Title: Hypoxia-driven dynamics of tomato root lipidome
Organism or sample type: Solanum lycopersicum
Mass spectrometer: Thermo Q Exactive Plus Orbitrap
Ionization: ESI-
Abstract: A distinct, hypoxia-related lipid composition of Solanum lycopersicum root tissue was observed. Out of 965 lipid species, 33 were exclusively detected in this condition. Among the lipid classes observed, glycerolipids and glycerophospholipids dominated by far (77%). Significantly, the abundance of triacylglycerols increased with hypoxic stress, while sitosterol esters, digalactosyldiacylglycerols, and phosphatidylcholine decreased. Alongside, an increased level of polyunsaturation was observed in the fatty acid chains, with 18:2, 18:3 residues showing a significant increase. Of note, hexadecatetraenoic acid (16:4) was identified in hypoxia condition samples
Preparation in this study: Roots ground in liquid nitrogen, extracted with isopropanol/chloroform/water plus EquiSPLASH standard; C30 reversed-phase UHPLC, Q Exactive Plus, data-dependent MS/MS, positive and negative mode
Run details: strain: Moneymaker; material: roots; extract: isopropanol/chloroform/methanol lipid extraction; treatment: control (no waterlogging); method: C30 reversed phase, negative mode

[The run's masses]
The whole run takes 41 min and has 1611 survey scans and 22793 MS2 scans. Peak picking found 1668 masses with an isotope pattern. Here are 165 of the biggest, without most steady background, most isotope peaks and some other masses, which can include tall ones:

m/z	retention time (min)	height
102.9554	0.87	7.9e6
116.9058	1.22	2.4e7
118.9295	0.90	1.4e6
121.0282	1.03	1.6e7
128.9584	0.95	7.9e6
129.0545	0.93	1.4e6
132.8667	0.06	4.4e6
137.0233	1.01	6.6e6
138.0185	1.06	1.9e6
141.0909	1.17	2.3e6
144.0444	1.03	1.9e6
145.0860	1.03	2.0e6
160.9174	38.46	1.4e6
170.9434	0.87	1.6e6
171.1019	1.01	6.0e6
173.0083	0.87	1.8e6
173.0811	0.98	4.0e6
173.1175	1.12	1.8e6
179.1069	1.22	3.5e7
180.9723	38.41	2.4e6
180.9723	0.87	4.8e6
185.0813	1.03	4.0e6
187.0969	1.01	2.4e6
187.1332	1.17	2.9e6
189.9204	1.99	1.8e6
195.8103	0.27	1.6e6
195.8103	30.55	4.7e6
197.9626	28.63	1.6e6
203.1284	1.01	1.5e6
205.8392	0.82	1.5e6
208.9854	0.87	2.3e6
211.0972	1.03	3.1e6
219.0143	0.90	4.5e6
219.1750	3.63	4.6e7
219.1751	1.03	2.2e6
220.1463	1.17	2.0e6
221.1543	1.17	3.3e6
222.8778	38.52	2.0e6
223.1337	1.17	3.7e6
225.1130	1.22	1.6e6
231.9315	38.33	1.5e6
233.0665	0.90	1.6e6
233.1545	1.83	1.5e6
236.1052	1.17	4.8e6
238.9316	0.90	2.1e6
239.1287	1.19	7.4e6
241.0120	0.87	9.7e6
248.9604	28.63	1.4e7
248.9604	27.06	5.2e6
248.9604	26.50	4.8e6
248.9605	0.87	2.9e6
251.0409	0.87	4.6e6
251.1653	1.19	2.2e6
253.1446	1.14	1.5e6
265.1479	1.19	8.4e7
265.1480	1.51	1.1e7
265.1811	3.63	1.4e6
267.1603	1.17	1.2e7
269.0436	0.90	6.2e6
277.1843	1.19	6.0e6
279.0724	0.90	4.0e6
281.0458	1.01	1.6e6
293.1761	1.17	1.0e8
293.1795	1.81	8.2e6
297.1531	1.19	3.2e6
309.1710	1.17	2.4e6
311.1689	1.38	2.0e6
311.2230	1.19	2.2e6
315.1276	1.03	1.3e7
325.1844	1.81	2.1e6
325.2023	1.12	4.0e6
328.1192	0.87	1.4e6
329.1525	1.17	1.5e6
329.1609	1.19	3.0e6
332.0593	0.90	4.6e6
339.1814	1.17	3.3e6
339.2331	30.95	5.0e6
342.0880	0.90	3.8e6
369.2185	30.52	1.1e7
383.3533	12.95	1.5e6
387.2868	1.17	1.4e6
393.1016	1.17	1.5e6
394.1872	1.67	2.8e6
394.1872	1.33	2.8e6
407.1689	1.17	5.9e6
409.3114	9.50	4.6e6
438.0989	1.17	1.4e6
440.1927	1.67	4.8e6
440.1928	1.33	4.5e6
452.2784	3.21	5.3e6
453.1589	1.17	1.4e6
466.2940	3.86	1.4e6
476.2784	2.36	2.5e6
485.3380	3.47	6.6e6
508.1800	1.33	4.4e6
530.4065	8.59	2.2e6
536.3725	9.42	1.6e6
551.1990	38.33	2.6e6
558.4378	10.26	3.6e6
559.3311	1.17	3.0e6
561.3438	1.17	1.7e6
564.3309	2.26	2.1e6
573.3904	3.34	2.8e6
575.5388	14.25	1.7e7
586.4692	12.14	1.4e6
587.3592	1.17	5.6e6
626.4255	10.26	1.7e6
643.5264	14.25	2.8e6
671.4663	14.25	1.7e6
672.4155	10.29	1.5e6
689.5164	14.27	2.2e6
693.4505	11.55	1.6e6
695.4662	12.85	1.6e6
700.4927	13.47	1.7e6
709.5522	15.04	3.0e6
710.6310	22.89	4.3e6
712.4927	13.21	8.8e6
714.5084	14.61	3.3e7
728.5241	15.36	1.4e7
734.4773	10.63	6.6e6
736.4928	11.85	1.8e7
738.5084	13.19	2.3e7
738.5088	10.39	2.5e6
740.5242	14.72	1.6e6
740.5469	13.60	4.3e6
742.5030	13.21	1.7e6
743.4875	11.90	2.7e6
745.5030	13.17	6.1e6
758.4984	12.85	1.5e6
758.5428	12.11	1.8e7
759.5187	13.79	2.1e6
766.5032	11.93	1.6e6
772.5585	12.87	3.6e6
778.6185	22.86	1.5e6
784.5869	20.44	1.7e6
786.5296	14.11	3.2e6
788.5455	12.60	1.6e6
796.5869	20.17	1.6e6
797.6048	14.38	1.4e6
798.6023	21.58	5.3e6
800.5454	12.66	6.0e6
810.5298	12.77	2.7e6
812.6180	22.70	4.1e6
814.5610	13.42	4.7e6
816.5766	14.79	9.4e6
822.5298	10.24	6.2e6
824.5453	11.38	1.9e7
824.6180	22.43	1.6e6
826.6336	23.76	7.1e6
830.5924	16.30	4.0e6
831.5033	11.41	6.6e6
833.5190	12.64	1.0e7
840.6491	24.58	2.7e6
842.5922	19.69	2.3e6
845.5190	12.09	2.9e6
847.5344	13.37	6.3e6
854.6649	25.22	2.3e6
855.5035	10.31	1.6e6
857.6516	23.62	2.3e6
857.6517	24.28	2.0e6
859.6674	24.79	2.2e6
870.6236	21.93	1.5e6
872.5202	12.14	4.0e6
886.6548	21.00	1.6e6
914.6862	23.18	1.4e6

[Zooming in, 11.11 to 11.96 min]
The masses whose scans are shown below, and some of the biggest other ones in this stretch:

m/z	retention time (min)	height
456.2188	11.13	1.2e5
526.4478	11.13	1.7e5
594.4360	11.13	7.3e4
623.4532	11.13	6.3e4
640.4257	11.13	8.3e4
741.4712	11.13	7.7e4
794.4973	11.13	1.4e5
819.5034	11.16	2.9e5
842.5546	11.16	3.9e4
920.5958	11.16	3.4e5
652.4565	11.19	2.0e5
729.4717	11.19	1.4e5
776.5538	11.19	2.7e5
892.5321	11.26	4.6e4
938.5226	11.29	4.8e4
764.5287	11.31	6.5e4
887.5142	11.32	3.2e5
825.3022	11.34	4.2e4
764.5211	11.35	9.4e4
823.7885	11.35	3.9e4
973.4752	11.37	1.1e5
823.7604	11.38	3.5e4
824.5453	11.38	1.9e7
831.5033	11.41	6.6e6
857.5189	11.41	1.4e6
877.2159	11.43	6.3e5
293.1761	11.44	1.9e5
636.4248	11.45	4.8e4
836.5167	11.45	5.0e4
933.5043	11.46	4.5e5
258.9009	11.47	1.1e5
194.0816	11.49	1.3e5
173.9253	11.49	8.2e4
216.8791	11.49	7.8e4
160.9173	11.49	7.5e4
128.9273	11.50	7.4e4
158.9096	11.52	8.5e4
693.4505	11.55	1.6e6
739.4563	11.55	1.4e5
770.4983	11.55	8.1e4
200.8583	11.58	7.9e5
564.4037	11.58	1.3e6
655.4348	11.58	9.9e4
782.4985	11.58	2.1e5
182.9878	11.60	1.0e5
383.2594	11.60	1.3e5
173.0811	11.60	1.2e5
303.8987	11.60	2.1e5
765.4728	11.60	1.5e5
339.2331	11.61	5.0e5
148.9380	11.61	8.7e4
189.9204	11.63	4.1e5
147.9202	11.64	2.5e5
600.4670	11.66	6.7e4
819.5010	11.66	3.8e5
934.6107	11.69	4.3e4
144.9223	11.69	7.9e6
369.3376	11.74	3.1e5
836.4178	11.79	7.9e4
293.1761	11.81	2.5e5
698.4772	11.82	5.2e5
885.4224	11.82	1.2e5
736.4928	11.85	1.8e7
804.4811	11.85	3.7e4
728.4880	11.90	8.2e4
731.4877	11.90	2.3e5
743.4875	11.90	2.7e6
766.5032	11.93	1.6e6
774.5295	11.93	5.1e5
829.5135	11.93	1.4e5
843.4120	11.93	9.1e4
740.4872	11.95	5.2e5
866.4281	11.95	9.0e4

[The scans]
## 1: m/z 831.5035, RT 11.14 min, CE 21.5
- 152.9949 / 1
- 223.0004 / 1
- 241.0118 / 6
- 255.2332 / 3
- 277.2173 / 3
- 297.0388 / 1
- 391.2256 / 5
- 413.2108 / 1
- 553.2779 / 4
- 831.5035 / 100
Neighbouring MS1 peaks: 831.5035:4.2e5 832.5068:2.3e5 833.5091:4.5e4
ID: Lipid: PI 16:0_18:3 (C43H77O13P, [M-H]-). Double-bond positions are not determined.
Peak assignments:
152.9949 C3H6O5P-
223.0004 C6H8O7P-
241.0118 C6H10O8P-
255.2332 C16H31O2-
277.2173 C18H29O2-
297.0388 C9H14O9P-
391.2256 C19H36O6P-
413.2108 C21H34O6P-
553.2779 C25H46O11P-
831.5035 precursor

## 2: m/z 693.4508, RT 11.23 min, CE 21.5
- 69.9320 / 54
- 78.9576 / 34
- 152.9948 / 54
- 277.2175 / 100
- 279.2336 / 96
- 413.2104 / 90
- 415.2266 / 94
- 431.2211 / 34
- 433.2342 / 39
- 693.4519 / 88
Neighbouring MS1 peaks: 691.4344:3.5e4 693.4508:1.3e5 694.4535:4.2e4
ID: The fragments point to phosphatidic acid: PA 18:2_18:3, C39H67O8P, [M-H]-. Chain lengths come from the fragments; sn-positions and double-bond positions are open.
Peak assignments:
277.2175 C18H29O2-
279.2336 C18H31O2-
413.2104 C21H34O6P-
415.2266 C21H36O6P-
431.2211 C21H36O7P-
693.4519 precursor

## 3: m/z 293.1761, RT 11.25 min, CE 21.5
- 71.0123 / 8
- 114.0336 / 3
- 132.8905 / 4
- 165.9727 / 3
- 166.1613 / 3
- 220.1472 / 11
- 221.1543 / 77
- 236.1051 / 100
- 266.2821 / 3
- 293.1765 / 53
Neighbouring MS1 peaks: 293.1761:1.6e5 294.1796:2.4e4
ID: Composition C17H25O4-; not identified further. Estimated probability 1.00.
Peak assignments:
220.1472 C14H20O2-•
221.1543 C14H21O2-
236.1051 C13H16O4-•
293.1765 precursor

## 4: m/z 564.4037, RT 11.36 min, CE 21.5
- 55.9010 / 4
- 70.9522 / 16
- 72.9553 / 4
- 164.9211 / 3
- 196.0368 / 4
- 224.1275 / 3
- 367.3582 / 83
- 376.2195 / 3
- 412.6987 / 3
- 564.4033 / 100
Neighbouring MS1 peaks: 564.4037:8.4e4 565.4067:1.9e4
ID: Level 3: LPE 24:0 | C29H60NO7P | [M-H]-. The spectrum gives chain length, not branching or attachment site.
Peak assignments:
367.3582 C24H47O2-
564.4033 precursor

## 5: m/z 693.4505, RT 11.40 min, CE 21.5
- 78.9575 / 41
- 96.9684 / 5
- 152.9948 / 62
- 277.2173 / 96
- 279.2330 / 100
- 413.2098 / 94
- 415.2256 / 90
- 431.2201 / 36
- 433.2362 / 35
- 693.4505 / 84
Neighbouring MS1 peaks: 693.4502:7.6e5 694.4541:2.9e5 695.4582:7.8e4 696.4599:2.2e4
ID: Fragments are those of a phosphatidic acid. Mass fits PA 18:2_18:3, C39H67O8P, as [M-H]-. Chain lengths come from the fragments; sn-positions and double-bond positions are open.
Peak assignments:
277.2173 C18H29O2-
279.2330 C18H31O2-
413.2098 C21H34O6P-
415.2256 C21H36O6P-
431.2201 C21H36O7P-
433.2362 C21H38O7P-
693.4505 precursor

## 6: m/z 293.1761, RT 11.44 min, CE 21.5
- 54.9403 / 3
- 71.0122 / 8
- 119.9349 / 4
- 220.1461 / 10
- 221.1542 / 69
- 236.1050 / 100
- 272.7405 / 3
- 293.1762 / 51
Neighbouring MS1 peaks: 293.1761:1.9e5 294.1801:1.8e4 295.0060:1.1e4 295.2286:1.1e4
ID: Likely formula C17H26O4 ([M-H]-, ion C17H25O4-). Estimated probability 0.99.
Possible structures for C17H26O4 [M-H]- (probability):
0.37 CC(C)(C)C1=CC(O)(CCC(=O)O)C=C(C(C)(C)C)C1=O
0.04 CCOC(=O)C1=CC(O)(C(C)(C)C)C(=O)C(C(C)(C)C)=C1
0.04 (3,5-ditert-butyl-4-hydroxyphenyl) 3-hydroxypropanoate, CC(C)(C)c1cc(OC(=O)CCO)cc(C(C)(C)C)c1O
0.55 none of these
Peak assignments:
221.1542 C14H21O2-
236.1050 C13H16O4-•
293.1762 precursor

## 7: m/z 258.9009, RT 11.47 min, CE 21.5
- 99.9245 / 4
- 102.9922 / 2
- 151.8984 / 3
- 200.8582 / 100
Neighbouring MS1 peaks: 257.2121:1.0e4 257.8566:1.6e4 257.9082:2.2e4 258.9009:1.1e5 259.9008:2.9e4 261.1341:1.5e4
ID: Reads as inorganic or metal-containing ion. Estimated probability 0.65.

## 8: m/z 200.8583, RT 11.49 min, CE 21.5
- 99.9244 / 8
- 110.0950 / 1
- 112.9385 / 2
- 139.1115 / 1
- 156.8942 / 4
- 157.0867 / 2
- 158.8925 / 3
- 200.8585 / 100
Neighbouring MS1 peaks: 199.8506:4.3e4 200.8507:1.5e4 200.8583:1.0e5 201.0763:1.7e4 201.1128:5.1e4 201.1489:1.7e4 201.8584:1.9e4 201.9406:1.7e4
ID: Reads as inorganic or metal-containing ion. Estimated probability 0.80. The spectrum may be mixed.

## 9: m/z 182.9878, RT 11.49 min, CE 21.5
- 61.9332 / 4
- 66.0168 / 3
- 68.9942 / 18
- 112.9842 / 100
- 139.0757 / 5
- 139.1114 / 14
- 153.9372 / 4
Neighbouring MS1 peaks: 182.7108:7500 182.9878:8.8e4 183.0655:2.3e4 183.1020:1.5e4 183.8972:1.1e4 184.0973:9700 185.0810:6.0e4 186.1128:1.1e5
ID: Reads as inorganic or metal-containing ion. A better scan would help confirm this. Estimated probability 0.78.

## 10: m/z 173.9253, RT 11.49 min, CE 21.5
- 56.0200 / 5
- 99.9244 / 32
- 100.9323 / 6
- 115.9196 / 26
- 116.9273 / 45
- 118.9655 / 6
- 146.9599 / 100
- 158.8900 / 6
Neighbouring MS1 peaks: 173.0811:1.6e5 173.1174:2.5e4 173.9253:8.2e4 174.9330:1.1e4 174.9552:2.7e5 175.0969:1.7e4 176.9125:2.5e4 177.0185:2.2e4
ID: Reads as inorganic or metal-containing ion. Estimated probability 0.80.

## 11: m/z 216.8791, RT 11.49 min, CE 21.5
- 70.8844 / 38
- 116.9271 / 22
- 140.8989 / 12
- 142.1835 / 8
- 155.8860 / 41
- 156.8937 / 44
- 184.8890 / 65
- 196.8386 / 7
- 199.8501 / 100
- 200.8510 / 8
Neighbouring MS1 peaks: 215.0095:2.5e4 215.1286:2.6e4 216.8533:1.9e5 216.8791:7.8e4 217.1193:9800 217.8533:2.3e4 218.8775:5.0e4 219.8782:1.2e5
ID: Reads as inorganic or metal-containing ion. Estimated probability 0.80. The spectrum may be mixed.

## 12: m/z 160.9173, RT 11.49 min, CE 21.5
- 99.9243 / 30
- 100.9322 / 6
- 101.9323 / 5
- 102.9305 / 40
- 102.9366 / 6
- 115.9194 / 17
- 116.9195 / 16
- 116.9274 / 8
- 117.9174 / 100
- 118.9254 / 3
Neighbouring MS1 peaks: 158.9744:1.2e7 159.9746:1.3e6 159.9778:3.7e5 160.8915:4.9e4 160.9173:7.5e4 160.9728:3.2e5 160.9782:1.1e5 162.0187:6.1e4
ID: Reads as inorganic or metal-containing ion. Estimated probability 0.80. The spectrum may be mixed.

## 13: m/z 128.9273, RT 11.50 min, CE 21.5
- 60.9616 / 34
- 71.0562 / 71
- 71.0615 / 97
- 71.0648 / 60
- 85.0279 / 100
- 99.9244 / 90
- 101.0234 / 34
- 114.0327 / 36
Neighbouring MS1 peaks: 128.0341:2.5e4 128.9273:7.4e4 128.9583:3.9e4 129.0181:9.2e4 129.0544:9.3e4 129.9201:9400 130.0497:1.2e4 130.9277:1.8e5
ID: Reads as inorganic or metal-containing ion. A better scan would help confirm this. Estimated probability 0.78. The spectrum may be mixed.

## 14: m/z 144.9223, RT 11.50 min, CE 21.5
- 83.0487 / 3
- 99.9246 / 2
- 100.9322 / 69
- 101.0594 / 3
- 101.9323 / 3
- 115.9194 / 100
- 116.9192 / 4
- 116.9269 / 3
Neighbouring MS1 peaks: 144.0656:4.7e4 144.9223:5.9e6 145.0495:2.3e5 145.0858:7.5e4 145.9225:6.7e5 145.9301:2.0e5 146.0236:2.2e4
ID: Reads as inorganic or metal-containing ion. Estimated probability 0.80.

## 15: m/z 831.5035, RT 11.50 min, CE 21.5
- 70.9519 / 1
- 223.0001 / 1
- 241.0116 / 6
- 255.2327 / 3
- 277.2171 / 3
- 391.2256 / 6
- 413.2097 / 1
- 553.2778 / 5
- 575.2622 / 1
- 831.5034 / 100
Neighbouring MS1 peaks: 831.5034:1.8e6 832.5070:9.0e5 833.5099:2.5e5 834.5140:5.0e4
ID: phosphatidylinositol; PI 16:0_18:3; C43H77O13P; [M-H]-.
Peak assignments:
241.0116 C6H10O8P-
255.2327 C16H31O2-
277.2171 C18H29O2-
391.2256 C19H36O6P-
413.2097 C21H34O6P-
553.2778 C25H46O11P-
575.2622 C27H44O11P-
831.5034 precursor

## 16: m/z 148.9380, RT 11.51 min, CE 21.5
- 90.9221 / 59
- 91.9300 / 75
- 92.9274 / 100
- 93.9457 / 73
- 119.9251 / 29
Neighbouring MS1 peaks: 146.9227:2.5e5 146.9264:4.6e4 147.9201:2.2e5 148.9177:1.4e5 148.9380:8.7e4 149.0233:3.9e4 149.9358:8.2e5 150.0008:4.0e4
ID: Reads as inorganic or metal-containing ion. Estimated probability 0.80. The spectrum may be mixed.

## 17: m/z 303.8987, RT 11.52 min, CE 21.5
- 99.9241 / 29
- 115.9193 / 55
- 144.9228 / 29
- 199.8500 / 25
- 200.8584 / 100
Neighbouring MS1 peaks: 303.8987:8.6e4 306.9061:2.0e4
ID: Reads as inorganic or metal-containing ion. Estimated probability 0.80.

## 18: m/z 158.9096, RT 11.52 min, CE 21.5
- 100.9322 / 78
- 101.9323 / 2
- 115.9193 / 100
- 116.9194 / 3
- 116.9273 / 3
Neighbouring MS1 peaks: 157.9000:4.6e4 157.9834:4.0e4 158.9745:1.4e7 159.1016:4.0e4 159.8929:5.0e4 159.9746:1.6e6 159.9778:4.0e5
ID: Reads as inorganic or metal-containing ion. Estimated probability 0.80. The spectrum may be mixed.

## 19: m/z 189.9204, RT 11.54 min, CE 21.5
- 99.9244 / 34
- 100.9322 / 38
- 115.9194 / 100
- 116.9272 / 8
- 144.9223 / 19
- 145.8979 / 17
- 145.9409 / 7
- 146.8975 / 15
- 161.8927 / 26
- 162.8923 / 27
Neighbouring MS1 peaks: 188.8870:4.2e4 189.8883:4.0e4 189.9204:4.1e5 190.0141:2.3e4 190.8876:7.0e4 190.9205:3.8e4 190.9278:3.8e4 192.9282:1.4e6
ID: Reads as inorganic or metal-containing ion. Estimated probability 0.80.

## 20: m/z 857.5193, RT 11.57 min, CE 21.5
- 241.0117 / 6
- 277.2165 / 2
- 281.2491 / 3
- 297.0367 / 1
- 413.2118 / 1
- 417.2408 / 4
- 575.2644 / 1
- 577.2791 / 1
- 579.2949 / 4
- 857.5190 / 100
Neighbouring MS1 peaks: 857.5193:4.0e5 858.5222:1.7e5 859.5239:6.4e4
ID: Lipid: PI 36:4 (C45H79O13P, [M-H]-).
Peak assignments:
241.0117 C6H10O8P-
277.2165 C18H29O2-
281.2491 C18H33O2-
413.2118 C28H29O3-
417.2408 C21H38O6P-
577.2791 C27H46O11P-
579.2949 C27H48O11P-
857.5190 precursor

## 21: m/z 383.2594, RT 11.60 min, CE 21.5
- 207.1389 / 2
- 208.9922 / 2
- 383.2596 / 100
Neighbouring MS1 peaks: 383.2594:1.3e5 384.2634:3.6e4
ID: Ion formula probably C25H35O3-. A better scan would help confirm this. Estimated probability 0.78.
Peak assignments:
207.1389 C13H19O2-
383.2596 precursor

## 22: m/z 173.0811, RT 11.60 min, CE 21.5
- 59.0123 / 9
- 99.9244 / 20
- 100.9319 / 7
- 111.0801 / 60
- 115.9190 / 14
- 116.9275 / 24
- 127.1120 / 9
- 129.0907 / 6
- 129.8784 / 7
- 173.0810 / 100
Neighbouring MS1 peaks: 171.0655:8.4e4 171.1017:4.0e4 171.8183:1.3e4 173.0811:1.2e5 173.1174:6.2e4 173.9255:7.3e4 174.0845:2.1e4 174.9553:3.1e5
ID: Reads as inorganic or metal-containing ion. A better scan would help confirm this. Estimated probability 0.78.

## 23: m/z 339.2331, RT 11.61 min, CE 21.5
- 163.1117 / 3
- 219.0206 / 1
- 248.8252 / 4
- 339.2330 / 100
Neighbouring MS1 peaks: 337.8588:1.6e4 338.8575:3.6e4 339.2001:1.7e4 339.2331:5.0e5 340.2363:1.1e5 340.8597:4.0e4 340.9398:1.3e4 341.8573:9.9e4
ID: Composition C23H31O2-; not identified further. A better scan would help confirm this.

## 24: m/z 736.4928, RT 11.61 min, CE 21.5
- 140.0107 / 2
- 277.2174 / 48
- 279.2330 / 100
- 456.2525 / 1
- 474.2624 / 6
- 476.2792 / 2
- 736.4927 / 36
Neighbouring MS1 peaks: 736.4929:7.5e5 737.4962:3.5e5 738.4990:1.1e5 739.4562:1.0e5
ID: phosphatidylethanolamine; PE 18:2_18:3; C41H72NO8P; [M-H]-. Chain lengths come from the fragments; sn-positions and double-bond positions are open.
Peak assignments:
277.2174 C18H29O2-
279.2330 C18H31O2-
474.2624 C23H41NO7P-
736.4927 precursor

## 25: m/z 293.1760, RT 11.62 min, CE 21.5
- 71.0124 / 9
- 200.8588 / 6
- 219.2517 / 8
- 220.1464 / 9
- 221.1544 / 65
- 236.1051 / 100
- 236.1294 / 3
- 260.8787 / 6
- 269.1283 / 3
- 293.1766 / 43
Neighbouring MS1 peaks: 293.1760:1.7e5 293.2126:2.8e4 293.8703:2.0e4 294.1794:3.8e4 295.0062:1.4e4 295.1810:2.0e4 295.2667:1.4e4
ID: Likely formula C17H26O4 ([M-H]-, ion C17H25O4-). Estimated probability 0.99.
Possible structures for C17H26O4 [M-H]- (probability):
0.37 CC(C)(C)C1=CC(O)(CCC(=O)O)C=C(C(C)(C)C)C1=O
0.04 CCOC(=O)C1=CC(O)(C(C)(C)C)C(=O)C(C(C)(C)C)=C1
0.04 (3,5-ditert-butyl-4-hydroxyphenyl) 3-hydroxypropanoate, CC(C)(C)c1cc(OC(=O)CCO)cc(C(C)(C)C)c1O
0.55 none of these
Peak assignments:
221.1544 C14H21O2-
236.1051 C13H16O4-•
293.1766 precursor

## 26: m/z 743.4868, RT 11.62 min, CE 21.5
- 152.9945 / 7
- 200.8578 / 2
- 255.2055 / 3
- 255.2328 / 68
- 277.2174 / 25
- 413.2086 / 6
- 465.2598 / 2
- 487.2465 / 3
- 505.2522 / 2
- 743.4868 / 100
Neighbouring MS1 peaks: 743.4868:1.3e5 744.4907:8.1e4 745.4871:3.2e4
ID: Lipid: PG 16:0_18:3 (C40H73O10P, [M-H]-). Chain lengths come from the fragments; sn-positions and double-bond positions are open.
Peak assignments:
255.2328 C16H31O2-
277.2174 C18H29O2-
487.2465 C24H40O8P-
743.4868 precursor

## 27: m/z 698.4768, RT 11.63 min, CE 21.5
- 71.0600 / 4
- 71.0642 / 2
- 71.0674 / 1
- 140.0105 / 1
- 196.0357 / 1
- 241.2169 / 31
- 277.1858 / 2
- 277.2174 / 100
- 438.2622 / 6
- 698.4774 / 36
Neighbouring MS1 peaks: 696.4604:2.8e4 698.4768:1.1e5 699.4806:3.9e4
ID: Level 3: PE 15:0_18:3 | C38H70NO8P | [M-H]-.
Peak assignments:
241.2169 C15H29O2-
277.2174 C18H29O2-
438.2622 C20H41NO7P-
698.4774 precursor

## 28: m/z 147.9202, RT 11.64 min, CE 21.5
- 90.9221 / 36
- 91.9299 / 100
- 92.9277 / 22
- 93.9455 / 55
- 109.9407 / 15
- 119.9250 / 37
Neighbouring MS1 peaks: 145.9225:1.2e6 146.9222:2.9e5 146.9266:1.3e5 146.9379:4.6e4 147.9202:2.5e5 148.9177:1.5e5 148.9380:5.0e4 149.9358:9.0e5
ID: Reads as inorganic or metal-containing ion. Estimated probability 0.80.

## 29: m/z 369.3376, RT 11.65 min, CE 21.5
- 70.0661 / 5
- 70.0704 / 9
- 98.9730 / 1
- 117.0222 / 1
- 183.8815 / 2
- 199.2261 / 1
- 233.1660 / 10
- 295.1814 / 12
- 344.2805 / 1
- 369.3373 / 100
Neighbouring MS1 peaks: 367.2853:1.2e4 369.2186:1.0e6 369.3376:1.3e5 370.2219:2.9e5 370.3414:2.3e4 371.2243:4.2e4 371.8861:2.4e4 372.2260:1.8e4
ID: Composition C23H45O3-; not identified further. A better scan would help confirm this. The spectrum may be mixed.

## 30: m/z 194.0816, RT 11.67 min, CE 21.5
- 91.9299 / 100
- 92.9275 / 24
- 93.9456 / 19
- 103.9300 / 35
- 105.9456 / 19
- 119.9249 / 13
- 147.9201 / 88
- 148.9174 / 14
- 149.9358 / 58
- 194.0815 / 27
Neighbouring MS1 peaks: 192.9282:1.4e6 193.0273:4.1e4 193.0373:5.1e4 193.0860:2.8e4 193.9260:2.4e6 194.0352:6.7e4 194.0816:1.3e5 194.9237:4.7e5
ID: Reads as inorganic or metal-containing ion. Estimated probability 0.80. The spectrum may be mixed.

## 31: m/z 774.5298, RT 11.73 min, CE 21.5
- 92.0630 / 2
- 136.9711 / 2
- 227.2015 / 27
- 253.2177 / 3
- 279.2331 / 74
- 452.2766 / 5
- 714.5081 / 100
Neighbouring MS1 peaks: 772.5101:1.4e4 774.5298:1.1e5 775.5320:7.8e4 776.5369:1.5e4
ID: Level 3: PC 14:0_18:2 | C40H76NO8P | [M+HCOO]-. Double-bond positions are not determined.
Peak assignments:
227.2015 C14H27O2-
279.2331 C18H31O2-
714.5081 C39H73NO8P-

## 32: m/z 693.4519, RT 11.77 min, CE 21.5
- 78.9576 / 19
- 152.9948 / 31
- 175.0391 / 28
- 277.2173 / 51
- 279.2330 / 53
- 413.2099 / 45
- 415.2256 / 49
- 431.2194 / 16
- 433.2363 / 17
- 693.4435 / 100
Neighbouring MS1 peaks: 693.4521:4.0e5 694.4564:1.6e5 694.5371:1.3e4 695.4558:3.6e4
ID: The fragments point to phosphatidic acid: PA 18:2_18:3, C39H67O8P, [M-H]-. Double-bond positions are not determined.
Peak assignments:
175.0391 C10H7O3-
277.2173 C18H29O2-
279.2330 C18H31O2-
413.2099 C21H34O6P-
415.2256 C21H36O6P-
431.2194 C21H36O7P-
433.2363 C21H38O7P-
693.4435 precursor

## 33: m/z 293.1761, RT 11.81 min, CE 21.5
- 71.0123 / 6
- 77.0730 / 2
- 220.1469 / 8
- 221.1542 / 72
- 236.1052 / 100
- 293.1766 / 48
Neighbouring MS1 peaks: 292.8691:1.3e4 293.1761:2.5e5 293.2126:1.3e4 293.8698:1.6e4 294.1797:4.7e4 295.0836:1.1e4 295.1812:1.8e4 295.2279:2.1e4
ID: Composition C17H25O4-; not identified further. Estimated probability 1.00.
Peak assignments:
221.1542 C14H21O2-
236.1052 C13H16O4-•
293.1766 precursor

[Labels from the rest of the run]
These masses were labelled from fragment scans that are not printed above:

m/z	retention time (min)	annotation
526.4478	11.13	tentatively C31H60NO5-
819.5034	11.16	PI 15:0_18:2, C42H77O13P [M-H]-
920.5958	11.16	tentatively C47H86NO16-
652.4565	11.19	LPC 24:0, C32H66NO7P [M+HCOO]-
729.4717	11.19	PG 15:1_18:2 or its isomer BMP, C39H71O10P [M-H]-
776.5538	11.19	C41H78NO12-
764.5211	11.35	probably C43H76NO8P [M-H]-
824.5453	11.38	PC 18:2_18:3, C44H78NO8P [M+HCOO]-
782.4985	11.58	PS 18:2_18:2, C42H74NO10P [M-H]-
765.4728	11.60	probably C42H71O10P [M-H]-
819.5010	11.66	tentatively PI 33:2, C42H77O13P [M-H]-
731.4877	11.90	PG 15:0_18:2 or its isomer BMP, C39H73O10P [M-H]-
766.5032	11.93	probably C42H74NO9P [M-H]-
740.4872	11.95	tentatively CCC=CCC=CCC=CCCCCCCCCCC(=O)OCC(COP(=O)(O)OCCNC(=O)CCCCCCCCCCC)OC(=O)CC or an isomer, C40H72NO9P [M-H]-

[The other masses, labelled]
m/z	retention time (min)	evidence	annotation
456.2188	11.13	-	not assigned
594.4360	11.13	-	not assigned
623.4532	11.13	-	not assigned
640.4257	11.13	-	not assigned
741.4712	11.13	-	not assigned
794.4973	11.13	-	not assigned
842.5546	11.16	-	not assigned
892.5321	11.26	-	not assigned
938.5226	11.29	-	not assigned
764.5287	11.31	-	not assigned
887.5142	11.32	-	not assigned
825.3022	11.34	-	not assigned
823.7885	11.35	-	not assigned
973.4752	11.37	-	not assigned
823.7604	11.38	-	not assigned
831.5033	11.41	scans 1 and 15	PI 16:0_18:3, C43H77O13P [M-H]-
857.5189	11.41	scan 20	PI 36:4, C45H79O13P [M-H]-
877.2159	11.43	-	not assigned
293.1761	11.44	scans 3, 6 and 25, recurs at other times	probably C17H26O4 [M-H]- (perhaps background, or a peak's tail)
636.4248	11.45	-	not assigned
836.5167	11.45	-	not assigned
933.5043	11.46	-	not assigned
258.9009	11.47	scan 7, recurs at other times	probably an inorganic or metal-containing ion (perhaps background, or a peak's tail)
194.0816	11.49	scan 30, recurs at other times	probably an inorganic or metal-containing ion (perhaps background, or a peak's tail)
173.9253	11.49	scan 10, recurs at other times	probably an inorganic or metal-containing ion (perhaps background, or a peak's tail)
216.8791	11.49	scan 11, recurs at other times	probably an inorganic or metal-containing ion (perhaps background, or a peak's tail)
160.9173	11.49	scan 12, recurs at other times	probably an inorganic or metal-containing ion (perhaps background, or a peak's tail)
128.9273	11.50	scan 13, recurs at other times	probably an inorganic or metal-containing ion (perhaps background, or a peak's tail)
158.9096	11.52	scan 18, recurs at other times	probably an inorganic or metal-containing ion (perhaps background, or a peak's tail)
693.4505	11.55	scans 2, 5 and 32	PA 18:2_18:3, C39H67O8P [M-H]-
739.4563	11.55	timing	probably [M+HCOO]- of the molecule that gives 693.4505 (PA 18:2_18:3)
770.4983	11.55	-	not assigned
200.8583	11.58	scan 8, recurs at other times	probably an inorganic or metal-containing ion (perhaps background, or a peak's tail)
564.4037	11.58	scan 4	LPE 24:0, C29H60NO7P [M-H]-
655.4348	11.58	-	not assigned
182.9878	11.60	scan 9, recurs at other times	probably an inorganic or metal-containing ion (perhaps background, or a peak's tail)
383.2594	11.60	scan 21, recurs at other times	tentatively C25H35O3- (perhaps background, or a peak's tail)
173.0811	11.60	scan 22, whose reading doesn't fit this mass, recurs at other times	not assigned (perhaps background, or a peak's tail)
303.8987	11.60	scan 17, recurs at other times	probably an inorganic or metal-containing ion (perhaps background, or a peak's tail)
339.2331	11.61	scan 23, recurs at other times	probably C23H31O2- (perhaps background, or a peak's tail)
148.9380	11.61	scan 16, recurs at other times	probably an inorganic or metal-containing ion (perhaps background, or a peak's tail)
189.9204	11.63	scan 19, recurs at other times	probably an inorganic or metal-containing ion (perhaps background, or a peak's tail)
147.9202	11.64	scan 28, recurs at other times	probably an inorganic or metal-containing ion (perhaps background, or a peak's tail)
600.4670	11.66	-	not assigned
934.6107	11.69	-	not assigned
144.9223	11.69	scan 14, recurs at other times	probably an inorganic or metal-containing ion (perhaps background, or a peak's tail)
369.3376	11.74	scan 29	probably C23H45O3- (the spectrum may be mixed)
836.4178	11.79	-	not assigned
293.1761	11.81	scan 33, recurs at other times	C17H25O4- (perhaps background, or a peak's tail)
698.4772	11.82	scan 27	PE 15:0_18:3, C38H70NO8P [M-H]-
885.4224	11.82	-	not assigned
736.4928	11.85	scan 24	PE 18:2_18:3, C41H72NO8P [M-H]-
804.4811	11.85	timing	probably [M-H+HCOONa]- of the molecule that gives 736.4928 (PE 18:2_18:3)
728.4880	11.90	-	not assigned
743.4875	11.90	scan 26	PG 16:0_18:3 or its isomer BMP, C40H73O10P [M-H]-
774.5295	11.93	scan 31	PC 14:0_18:2, C40H76NO8P [M+HCOO]-
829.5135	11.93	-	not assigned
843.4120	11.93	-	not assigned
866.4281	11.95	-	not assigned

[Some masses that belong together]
- At 11.55 min, 2 masses probably come from one molecule, PA 18:2_18:3 (C39H67O8P): 693.4505 [M-H]- and 739.4563 [M+HCOO]-.
- At 11.85 min, 2 masses probably come from one molecule, PE 18:2_18:3 (C41H72NO8P): 736.4928 [M-H]- and 804.4811 [M-H+HCOONa]-.